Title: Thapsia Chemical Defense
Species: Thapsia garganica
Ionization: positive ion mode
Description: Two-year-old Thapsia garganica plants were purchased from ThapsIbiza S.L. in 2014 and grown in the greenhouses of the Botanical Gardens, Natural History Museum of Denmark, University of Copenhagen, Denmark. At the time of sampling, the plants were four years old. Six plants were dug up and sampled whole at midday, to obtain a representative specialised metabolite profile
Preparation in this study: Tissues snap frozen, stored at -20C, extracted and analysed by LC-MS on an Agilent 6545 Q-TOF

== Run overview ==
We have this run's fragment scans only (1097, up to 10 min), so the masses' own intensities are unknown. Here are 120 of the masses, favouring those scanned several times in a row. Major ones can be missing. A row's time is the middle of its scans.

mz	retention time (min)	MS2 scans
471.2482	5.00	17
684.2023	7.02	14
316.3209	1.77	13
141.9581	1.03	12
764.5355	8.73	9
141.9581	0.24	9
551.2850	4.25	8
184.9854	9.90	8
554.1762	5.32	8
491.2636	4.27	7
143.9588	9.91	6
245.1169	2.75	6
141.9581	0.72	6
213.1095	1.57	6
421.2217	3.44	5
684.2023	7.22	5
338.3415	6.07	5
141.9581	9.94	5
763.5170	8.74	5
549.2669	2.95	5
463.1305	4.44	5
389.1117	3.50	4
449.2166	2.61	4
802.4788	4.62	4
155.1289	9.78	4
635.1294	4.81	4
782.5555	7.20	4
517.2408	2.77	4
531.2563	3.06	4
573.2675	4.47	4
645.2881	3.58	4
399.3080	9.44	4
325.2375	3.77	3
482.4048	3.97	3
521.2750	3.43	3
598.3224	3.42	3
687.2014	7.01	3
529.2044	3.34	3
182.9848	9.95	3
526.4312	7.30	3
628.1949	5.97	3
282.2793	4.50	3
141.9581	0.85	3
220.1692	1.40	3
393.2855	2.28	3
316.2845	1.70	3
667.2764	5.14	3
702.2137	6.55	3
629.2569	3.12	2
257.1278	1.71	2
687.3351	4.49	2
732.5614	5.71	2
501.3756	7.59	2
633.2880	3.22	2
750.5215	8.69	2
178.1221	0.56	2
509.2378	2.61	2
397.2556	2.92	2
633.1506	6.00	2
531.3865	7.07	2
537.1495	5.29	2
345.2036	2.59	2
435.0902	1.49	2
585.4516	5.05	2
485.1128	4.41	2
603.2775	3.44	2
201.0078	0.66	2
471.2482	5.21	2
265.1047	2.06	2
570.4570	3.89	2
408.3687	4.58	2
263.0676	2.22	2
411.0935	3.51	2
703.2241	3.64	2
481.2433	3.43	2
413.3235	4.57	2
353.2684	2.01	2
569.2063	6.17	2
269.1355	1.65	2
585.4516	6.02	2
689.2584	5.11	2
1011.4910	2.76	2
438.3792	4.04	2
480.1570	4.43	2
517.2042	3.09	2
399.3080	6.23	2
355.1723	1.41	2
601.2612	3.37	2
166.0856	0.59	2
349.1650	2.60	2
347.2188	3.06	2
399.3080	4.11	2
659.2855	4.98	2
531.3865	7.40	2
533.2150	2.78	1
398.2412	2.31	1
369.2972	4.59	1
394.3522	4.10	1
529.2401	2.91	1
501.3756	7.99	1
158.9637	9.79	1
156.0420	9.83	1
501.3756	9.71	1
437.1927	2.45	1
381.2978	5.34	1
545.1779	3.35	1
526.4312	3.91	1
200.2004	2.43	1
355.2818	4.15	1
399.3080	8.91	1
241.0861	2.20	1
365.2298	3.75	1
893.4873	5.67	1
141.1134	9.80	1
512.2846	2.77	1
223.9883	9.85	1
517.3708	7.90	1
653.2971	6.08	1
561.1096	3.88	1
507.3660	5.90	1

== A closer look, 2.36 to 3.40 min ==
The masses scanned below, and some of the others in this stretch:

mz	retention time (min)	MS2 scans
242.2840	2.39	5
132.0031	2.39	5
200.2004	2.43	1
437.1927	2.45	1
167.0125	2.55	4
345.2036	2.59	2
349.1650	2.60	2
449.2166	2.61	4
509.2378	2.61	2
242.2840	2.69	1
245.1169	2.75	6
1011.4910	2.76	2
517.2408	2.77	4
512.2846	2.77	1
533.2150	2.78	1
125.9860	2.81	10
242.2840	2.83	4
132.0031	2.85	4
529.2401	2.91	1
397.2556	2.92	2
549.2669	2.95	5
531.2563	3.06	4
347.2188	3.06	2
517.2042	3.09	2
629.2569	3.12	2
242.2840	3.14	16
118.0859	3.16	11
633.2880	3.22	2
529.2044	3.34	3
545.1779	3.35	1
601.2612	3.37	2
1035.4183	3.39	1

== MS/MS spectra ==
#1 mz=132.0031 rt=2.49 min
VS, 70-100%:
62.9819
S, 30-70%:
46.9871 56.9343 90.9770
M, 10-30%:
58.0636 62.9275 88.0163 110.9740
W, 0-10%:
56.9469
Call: Reads as inorganic or metal-containing ion.

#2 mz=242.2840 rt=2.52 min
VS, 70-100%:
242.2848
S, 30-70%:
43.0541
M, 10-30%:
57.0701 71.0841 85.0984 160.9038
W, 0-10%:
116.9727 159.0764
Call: Composition C16H36N+; not identified further. Likely class: Organonitrogen compounds. A better scan would help confirm this.
Fragment ions:
- 43.0541 = C3H7+
- 57.0701 = C4H9+
- 242.2848 = C16H36N+ precursor

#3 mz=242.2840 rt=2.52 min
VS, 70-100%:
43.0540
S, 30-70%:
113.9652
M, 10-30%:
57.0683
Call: Composition C16H36N+; not identified further. Likely class: Organonitrogen compounds. A better scan would help confirm this.
Fragment ions:
- 43.0540 = C3H7+

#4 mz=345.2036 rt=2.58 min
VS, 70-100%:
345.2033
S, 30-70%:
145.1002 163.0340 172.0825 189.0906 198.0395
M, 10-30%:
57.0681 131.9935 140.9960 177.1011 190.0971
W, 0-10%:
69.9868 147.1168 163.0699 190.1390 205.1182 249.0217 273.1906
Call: Tentative composition C19H30NaO4+. This ion alone may not settle the call.

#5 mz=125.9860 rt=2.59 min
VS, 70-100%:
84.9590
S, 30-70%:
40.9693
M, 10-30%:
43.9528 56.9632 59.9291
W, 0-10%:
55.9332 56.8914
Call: Reads as inorganic or metal-containing ion.

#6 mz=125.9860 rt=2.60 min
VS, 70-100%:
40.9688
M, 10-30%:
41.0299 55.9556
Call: Reads as inorganic or metal-containing ion. A better scan would help confirm this.

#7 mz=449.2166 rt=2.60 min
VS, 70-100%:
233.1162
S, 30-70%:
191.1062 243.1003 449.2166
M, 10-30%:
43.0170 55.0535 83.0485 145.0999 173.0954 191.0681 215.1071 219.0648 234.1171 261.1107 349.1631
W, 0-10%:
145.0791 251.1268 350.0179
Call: C24H33O8+; most likely C24H32O8 as [M+H]+. No structure assigned.
Fragment ions:
- 43.0170 = C2H3O+
- 55.0535 = C4H7+
- 83.0485 = C5H7O+
- 145.0999 = C11H13+
- 173.0954 = C12H13O+
- 191.1062 = C12H15O2+
- 215.1071 = C14H15O2+
- 219.0648 = C12H11O4+
- 233.1162 = C14H17O3+
- 243.1003 = C15H15O3+
- 251.1268 = C14H19O4+
- 261.1107 = C15H17O4+
- 349.1631 = C19H25O6+
- 449.2166 = C24H33O8+ precursor

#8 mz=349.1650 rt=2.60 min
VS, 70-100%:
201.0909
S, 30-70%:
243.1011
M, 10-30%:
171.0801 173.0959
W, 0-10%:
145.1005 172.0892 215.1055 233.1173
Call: Tentative composition C19H25O6+.
Fragment ions:
- 145.1005 = C11H13+
- 171.0801 = C12H11O+
- 173.0959 = C12H13O+
- 201.0909 = C13H13O2+
- 215.1055 = C14H15O2+
- 233.1173 = C14H17O3+
- 243.1011 = C15H15O3+

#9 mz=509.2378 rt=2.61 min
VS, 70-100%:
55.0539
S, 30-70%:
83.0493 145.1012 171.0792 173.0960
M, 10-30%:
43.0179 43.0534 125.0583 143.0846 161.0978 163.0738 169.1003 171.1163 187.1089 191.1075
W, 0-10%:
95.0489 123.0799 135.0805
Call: Tentatively Nortrilobolide, CC=C(C)C(=O)OC1CC2C(=C1C)C1OC(=O)C(C)(O)C1(O)C(OC(=O)CCC)CC2(C)OC(C)=O (C26H36O10, [M+H]+).
Chance of each structure for C26H36O10 [M+H]+:
- Nortrilobolide, CC=C(C)C(=O)OC1CC2C(=C1C)C1OC(=O)C(C)(O)C1(O)C(OC(=O)CCC)CC2(C)OC(C)=O 58%
- not listed 42%
Fragment ions:
- 43.0179 = C2H3O+
- 43.0534 = C3H7+
- 55.0539 = C4H7+
- 83.0493 = C5H7O+
- 95.0489 = C6H7O+
- 123.0799 = C8H11O+
- 125.0583 = C7H9O2+
- 135.0805 = C9H11O+
- 143.0846 = C11H11+
- 145.1012 = C11H13+
- 163.0738 = C10H11O2+
- 169.1003 = C13H13+
- 171.0792 = C12H11O+
- 171.1163 = C13H15+
- 173.0960 = C12H13O+
- 191.1075 = C12H15O2+

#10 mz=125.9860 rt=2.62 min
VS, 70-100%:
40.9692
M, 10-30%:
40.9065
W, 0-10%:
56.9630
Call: Reads as inorganic or metal-containing ion. A better scan would help confirm this.

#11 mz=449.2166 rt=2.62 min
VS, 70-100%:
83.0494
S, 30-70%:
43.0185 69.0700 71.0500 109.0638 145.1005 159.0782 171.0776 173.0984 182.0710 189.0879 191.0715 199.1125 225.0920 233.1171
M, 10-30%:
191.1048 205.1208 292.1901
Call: Tentative composition C24H33O8+.
Chance of each structure for C24H34O9 [M+H-H2O]+:
- C=C1C(=O)OC2C1C(OC(=O)C(C)=CC)C1(O)OC(CC1C)CC(C)(O)C2OC(=O)C(C)C 14%
- C=C1C(=O)OC2C1C(OC(=O)C(C)C)C1(O)OC(CC1C)CC(C)(O)C2OC(=O)C(C)=CC 7%
- not listed 79%
Fragment ions:
- 43.0185 = C2H3O+
- 69.0700 = C5H9+
- 71.0500 = C4H7O+
- 83.0494 = C5H7O+
- 109.0638 = C7H9O+
- 145.1005 = C11H13+
- 182.0710 = C13H10O+•
- 191.1048 = C12H15O2+
- 199.1125 = C14H15O+
- 205.1208 = C13H17O2+
- 225.0920 = C15H13O2+
- 233.1171 = C14H17O3+

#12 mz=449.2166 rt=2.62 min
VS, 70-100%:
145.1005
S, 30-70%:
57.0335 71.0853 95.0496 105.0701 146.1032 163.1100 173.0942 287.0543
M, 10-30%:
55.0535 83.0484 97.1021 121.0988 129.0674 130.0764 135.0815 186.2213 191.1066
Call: Tentative composition C24H33O8+.
Fragment ions:
- 55.0535 = C4H7+
- 57.0335 = C3H5O+
- 71.0853 = C5H11+
- 83.0484 = C5H7O+
- 95.0496 = C6H7O+
- 97.1021 = C7H13+
- 105.0701 = C8H9+
- 130.0764 = C10H10+•
- 145.1005 = C11H13+
- 163.1100 = C11H15O+
- 191.1066 = C12H15O2+

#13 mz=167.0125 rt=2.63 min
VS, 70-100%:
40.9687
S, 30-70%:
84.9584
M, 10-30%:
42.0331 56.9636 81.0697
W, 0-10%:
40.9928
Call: Reads as inorganic or metal-containing ion.

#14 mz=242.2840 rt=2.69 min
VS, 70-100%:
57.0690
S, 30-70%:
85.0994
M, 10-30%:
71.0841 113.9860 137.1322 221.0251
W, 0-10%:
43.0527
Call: Composition C16H36N+; not identified further. Likely class: Organonitrogen compounds. A better scan would help confirm this.
Fragment ions:
- 57.0690 = C4H9+
- 71.0841 = C5H11+

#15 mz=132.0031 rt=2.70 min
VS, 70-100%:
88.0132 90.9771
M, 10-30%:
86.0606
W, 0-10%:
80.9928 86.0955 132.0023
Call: Reads as salt cluster ion (C3H4NO2Na2+). A better scan would help confirm this.

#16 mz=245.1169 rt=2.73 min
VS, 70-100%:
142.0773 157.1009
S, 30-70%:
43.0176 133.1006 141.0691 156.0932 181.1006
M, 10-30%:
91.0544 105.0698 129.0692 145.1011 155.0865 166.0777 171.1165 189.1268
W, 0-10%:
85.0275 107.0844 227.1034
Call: Composition C15H17O3+; not identified further.
Fragment ions:
- 43.0176 = C2H3O+
- 85.0275 = C4H5O2+
- 91.0544 = C7H7+
- 105.0698 = C8H9+
- 107.0844 = C8H11+
- 129.0692 = C10H9+
- 133.1006 = C10H13+
- 141.0691 = C11H9+
- 142.0773 = C11H10+•
- 145.1011 = C11H13+
- 156.0932 = C12H12+•
- 157.1009 = C12H13+ loss of C3H4O3
- 166.0777 = C13H10+•
- 171.1165 = C13H15+ loss of C2H2O3
- 181.1006 = C14H13+ loss of CH2O2 + H2O
- 189.1268 = C13H17O+ loss of C2O2

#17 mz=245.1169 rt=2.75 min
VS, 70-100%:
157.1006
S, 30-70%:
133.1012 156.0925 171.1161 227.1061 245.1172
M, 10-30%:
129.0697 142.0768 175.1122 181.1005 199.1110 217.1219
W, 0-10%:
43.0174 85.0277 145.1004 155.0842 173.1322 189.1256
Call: Composition C15H17O3+; not identified further.
Fragment ions:
- 43.0174 = C2H3O+
- 85.0277 = C4H5O2+
- 129.0697 = C10H9+
- 133.1012 = C10H13+
- 142.0768 = C11H10+•
- 145.1004 = C11H13+
- 155.0842 = C12H11+ loss of C3H6O3
- 156.0925 = C12H12+•
- 157.1006 = C12H13+ loss of C3H4O3
- 171.1161 = C13H15+ loss of C2H2O3
- 173.1322 = C13H17+ loss of C2O3
- 175.1122 = C12H15O+ loss of C3H2O2
- 181.1005 = C14H13+ loss of CH2O2 + H2O
- 189.1256 = C13H17O+ loss of C2O2
- 199.1110 = C14H15O+ loss of CH2O2
- 217.1219 = C14H17O2+ loss of CO
- 227.1061 = C15H15O2+ loss of H2O
- 245.1172 = C15H17O3+ precursor

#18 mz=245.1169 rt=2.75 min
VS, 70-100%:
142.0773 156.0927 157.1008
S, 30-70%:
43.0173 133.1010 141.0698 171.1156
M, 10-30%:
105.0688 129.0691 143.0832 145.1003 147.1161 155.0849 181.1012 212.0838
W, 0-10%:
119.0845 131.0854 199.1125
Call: Composition C15H17O3+; not identified further.
Fragment ions:
- 43.0173 = C2H3O+
- 105.0688 = C8H9+
- 119.0845 = C9H11+
- 129.0691 = C10H9+
- 131.0854 = C10H11+
- 133.1010 = C10H13+
- 141.0698 = C11H9+
- 142.0773 = C11H10+•
- 145.1003 = C11H13+
- 147.1161 = C11H15+ loss of C4H2O3
- 155.0849 = C12H11+ loss of C3H6O3
- 156.0927 = C12H12+•
- 157.1008 = C12H13+ loss of C3H4O3
- 171.1156 = C13H15+ loss of C2H2O3
- 181.1012 = C14H13+ loss of CH2O2 + H2O
- 199.1125 = C14H15O+ loss of CH2O2
- 212.0838 = C14H12O2+•

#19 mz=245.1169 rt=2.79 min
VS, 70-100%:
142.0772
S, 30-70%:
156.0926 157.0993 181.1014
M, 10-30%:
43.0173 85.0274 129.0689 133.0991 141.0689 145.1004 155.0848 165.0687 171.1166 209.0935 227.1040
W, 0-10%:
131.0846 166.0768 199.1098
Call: Composition C15H17O3+; not identified further.
Fragment ions:
- 43.0173 = C2H3O+
- 85.0274 = C4H5O2+
- 129.0689 = C10H9+
- 131.0846 = C10H11+
- 141.0689 = C11H9+
- 142.0772 = C11H10+•
- 145.1004 = C11H13+
- 155.0848 = C12H11+ loss of C3H6O3
- 156.0926 = C12H12+•
- 165.0687 = C13H9+
- 171.1166 = C13H15+ loss of C2H2O3
- 181.1014 = C14H13+ loss of CH2O2 + H2O
- 199.1098 = C14H15O+ loss of CH2O2

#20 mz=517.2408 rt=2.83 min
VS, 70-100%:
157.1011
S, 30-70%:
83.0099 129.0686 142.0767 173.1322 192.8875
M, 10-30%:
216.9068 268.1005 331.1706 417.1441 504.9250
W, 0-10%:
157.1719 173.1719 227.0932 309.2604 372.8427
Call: C26H38NaO9+; most likely C26H38O9 as [M+Na]+. No structure assigned. Likely class: Prenol lipids. This ion alone may not settle the call.
Fragment ions:
- 83.0099 = C2H4NaO2+
- 129.0686 = C10H9+
- 142.0767 = C11H10+•
- 157.1011 = C12H13+
- 173.1322 = C13H17+

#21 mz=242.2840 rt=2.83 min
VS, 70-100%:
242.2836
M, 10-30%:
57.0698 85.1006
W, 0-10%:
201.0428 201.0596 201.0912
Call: Composition C16H36N+; not identified further. Likely class: Organonitrogen compounds.
Fragment ions:
- 57.0698 = C4H9+
- 85.1006 = C6H13+
- 242.2836 = C16H36N+ precursor

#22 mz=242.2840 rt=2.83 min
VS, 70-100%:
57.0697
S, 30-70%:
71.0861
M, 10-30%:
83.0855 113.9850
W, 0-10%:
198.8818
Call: Composition C16H36N+; not identified further. Likely class: Organonitrogen compounds.
Fragment ions:
- 57.0697 = C4H9+
- 71.0861 = C5H11+
- 83.0855 = C6H11+

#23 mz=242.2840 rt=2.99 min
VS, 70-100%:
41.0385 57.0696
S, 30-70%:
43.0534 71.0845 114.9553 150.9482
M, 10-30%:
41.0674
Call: Composition C16H36N+; not identified further. Likely class: Organonitrogen compounds.
Fragment ions:
- 41.0385 = C3H5+
- 43.0534 = C3H7+
- 57.0696 = C4H9+
- 71.0845 = C5H11+

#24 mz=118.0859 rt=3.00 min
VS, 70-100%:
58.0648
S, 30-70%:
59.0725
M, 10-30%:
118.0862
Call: Composition C5H12NO2+; not identified further. Likely class: Carboxylic acids and derivatives.
Fragment ions:
- 58.0648 = C3H8N+ loss of C2H4O2
- 118.0862 = C5H12NO2+ precursor

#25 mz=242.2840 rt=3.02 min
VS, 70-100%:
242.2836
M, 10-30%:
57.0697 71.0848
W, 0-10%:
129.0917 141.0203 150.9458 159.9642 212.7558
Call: Composition C16H36N+; not identified further. Likely class: Organonitrogen compounds.
Fragment ions:
- 57.0697 = C4H9+
- 71.0848 = C5H11+
- 242.2836 = C16H36N+ precursor

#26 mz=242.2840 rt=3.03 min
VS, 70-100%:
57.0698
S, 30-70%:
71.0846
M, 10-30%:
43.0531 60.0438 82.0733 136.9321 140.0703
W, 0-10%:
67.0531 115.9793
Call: Composition C16H36N+; not identified further. Likely class: Organonitrogen compounds.
Fragment ions:
- 43.0531 = C3H7+
- 57.0698 = C4H9+
- 71.0846 = C5H11+

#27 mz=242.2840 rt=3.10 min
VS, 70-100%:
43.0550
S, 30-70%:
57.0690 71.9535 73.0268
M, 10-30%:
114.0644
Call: Composition C16H36N+; not identified further. Likely class: Organonitrogen compounds.
Fragment ions:
- 43.0550 = C3H7+
- 57.0690 = C4H9+

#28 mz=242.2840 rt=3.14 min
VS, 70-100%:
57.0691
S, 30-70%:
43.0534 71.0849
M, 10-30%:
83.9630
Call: Composition C16H36N+; not identified further. Likely class: Organonitrogen compounds.
Fragment ions:
- 43.0534 = C3H7+
- 57.0691 = C4H9+
- 71.0849 = C5H11+

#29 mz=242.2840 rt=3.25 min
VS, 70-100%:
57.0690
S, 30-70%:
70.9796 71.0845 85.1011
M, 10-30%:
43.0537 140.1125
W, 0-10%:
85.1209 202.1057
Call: Composition C16H36N+; not identified further. Likely class: Organonitrogen compounds.
Fragment ions:
- 43.0537 = C3H7+
- 57.0690 = C4H9+
- 71.0845 = C5H11+
- 85.1011 = C6H13+

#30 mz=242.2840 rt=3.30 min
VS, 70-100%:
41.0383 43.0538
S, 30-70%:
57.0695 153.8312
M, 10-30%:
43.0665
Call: Composition C16H36N+; not identified further. Likely class: Organonitrogen compounds.
Fragment ions:
- 41.0383 = C3H5+
- 43.0538 = C3H7+
- 57.0695 = C4H9+

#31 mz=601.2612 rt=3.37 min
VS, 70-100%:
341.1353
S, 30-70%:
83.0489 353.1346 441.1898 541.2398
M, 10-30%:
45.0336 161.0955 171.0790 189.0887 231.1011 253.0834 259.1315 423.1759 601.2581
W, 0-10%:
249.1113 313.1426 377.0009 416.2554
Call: C30H42NaO11+; most likely C30H42O11 as [M+Na]+. No structure assigned.
Fragment ions:
- 45.0336 = C2H5O+
- 83.0489 = C5H7O+
- 161.0955 = C11H13O+
- 171.0790 = C12H11O+
- 189.0887 = C10H14NaO2+
- 231.1011 = C14H15O3+
- 249.1113 = C14H17O4+
- 313.1426 = C19H21O4+
- 353.1346 = C19H22NaO5+
- 423.1759 = C23H28NaO6+
- 541.2398 = C28H38NaO9+ loss of C2H4O2
- 601.2581 = C30H42NaO11+ precursor

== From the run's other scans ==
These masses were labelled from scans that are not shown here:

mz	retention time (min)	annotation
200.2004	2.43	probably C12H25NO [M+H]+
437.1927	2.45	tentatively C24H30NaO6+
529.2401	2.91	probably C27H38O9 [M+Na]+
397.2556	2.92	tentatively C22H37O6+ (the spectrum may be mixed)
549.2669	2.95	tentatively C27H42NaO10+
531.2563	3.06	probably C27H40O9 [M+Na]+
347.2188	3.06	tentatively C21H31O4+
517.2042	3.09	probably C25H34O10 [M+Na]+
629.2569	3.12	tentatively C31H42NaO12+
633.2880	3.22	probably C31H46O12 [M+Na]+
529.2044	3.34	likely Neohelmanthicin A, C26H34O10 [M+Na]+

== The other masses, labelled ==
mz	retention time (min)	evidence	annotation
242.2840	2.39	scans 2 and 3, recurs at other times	probably C16H36N+ (perhaps background, or a peak's tail)
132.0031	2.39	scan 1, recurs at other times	probably an inorganic or metal-containing ion (perhaps background, or a peak's tail)
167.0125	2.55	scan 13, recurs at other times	probably an inorganic or metal-containing ion (perhaps background, or a peak's tail)
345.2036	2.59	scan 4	tentatively C19H30NaO4+
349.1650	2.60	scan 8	tentatively C19H25O6+
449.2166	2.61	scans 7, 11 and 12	probably C24H32O8 [M+H]+
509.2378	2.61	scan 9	tentatively Nortrilobolide, C26H36O10 [M+H]+
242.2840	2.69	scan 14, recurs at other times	probably C16H36N+ (perhaps background, or a peak's tail)
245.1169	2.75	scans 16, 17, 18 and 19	C15H17O3+
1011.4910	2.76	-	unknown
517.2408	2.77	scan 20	probably C26H38O9 [M+Na]+
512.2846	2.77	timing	probably [M+NH4]+ of the molecule that gives 517.2408 (C26H38O9)
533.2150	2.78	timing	probably [M+K]+ of the molecule that gives 517.2408 (C26H38O9)
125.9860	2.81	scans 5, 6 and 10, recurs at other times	probably an inorganic or metal-containing ion (perhaps background, or a peak's tail)
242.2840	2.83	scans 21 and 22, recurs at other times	C16H36N+ (perhaps background, or a peak's tail)
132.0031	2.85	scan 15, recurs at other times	probably a salt cluster ion (perhaps background, or a peak's tail)
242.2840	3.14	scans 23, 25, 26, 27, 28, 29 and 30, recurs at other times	C16H36N+ (perhaps background, or a peak's tail)
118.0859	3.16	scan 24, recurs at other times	C5H12NO2+ (perhaps background, or a peak's tail)
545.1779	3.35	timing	probably [M+K]+ of the molecule that gives 529.2044 (likely Neohelmanthicin A)
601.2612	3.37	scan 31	probably C30H42O11 [M+Na]+
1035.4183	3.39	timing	probably [2M+Na]+ of the molecule that gives 529.2044 (likely Neohelmanthicin A)

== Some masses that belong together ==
- At 2.77 min, 3 masses probably come from one molecule, C26H38O9: 517.2408 [M+Na]+, 512.2846 [M+NH4]+ and 533.2150 [M+K]+.
- At 3.34 min, 3 masses probably come from one molecule, likely Neohelmanthicin A (C26H34O10): 529.2044 [M+Na]+, 545.1779 [M+K]+ and 1035.4183 [2M+Na]+.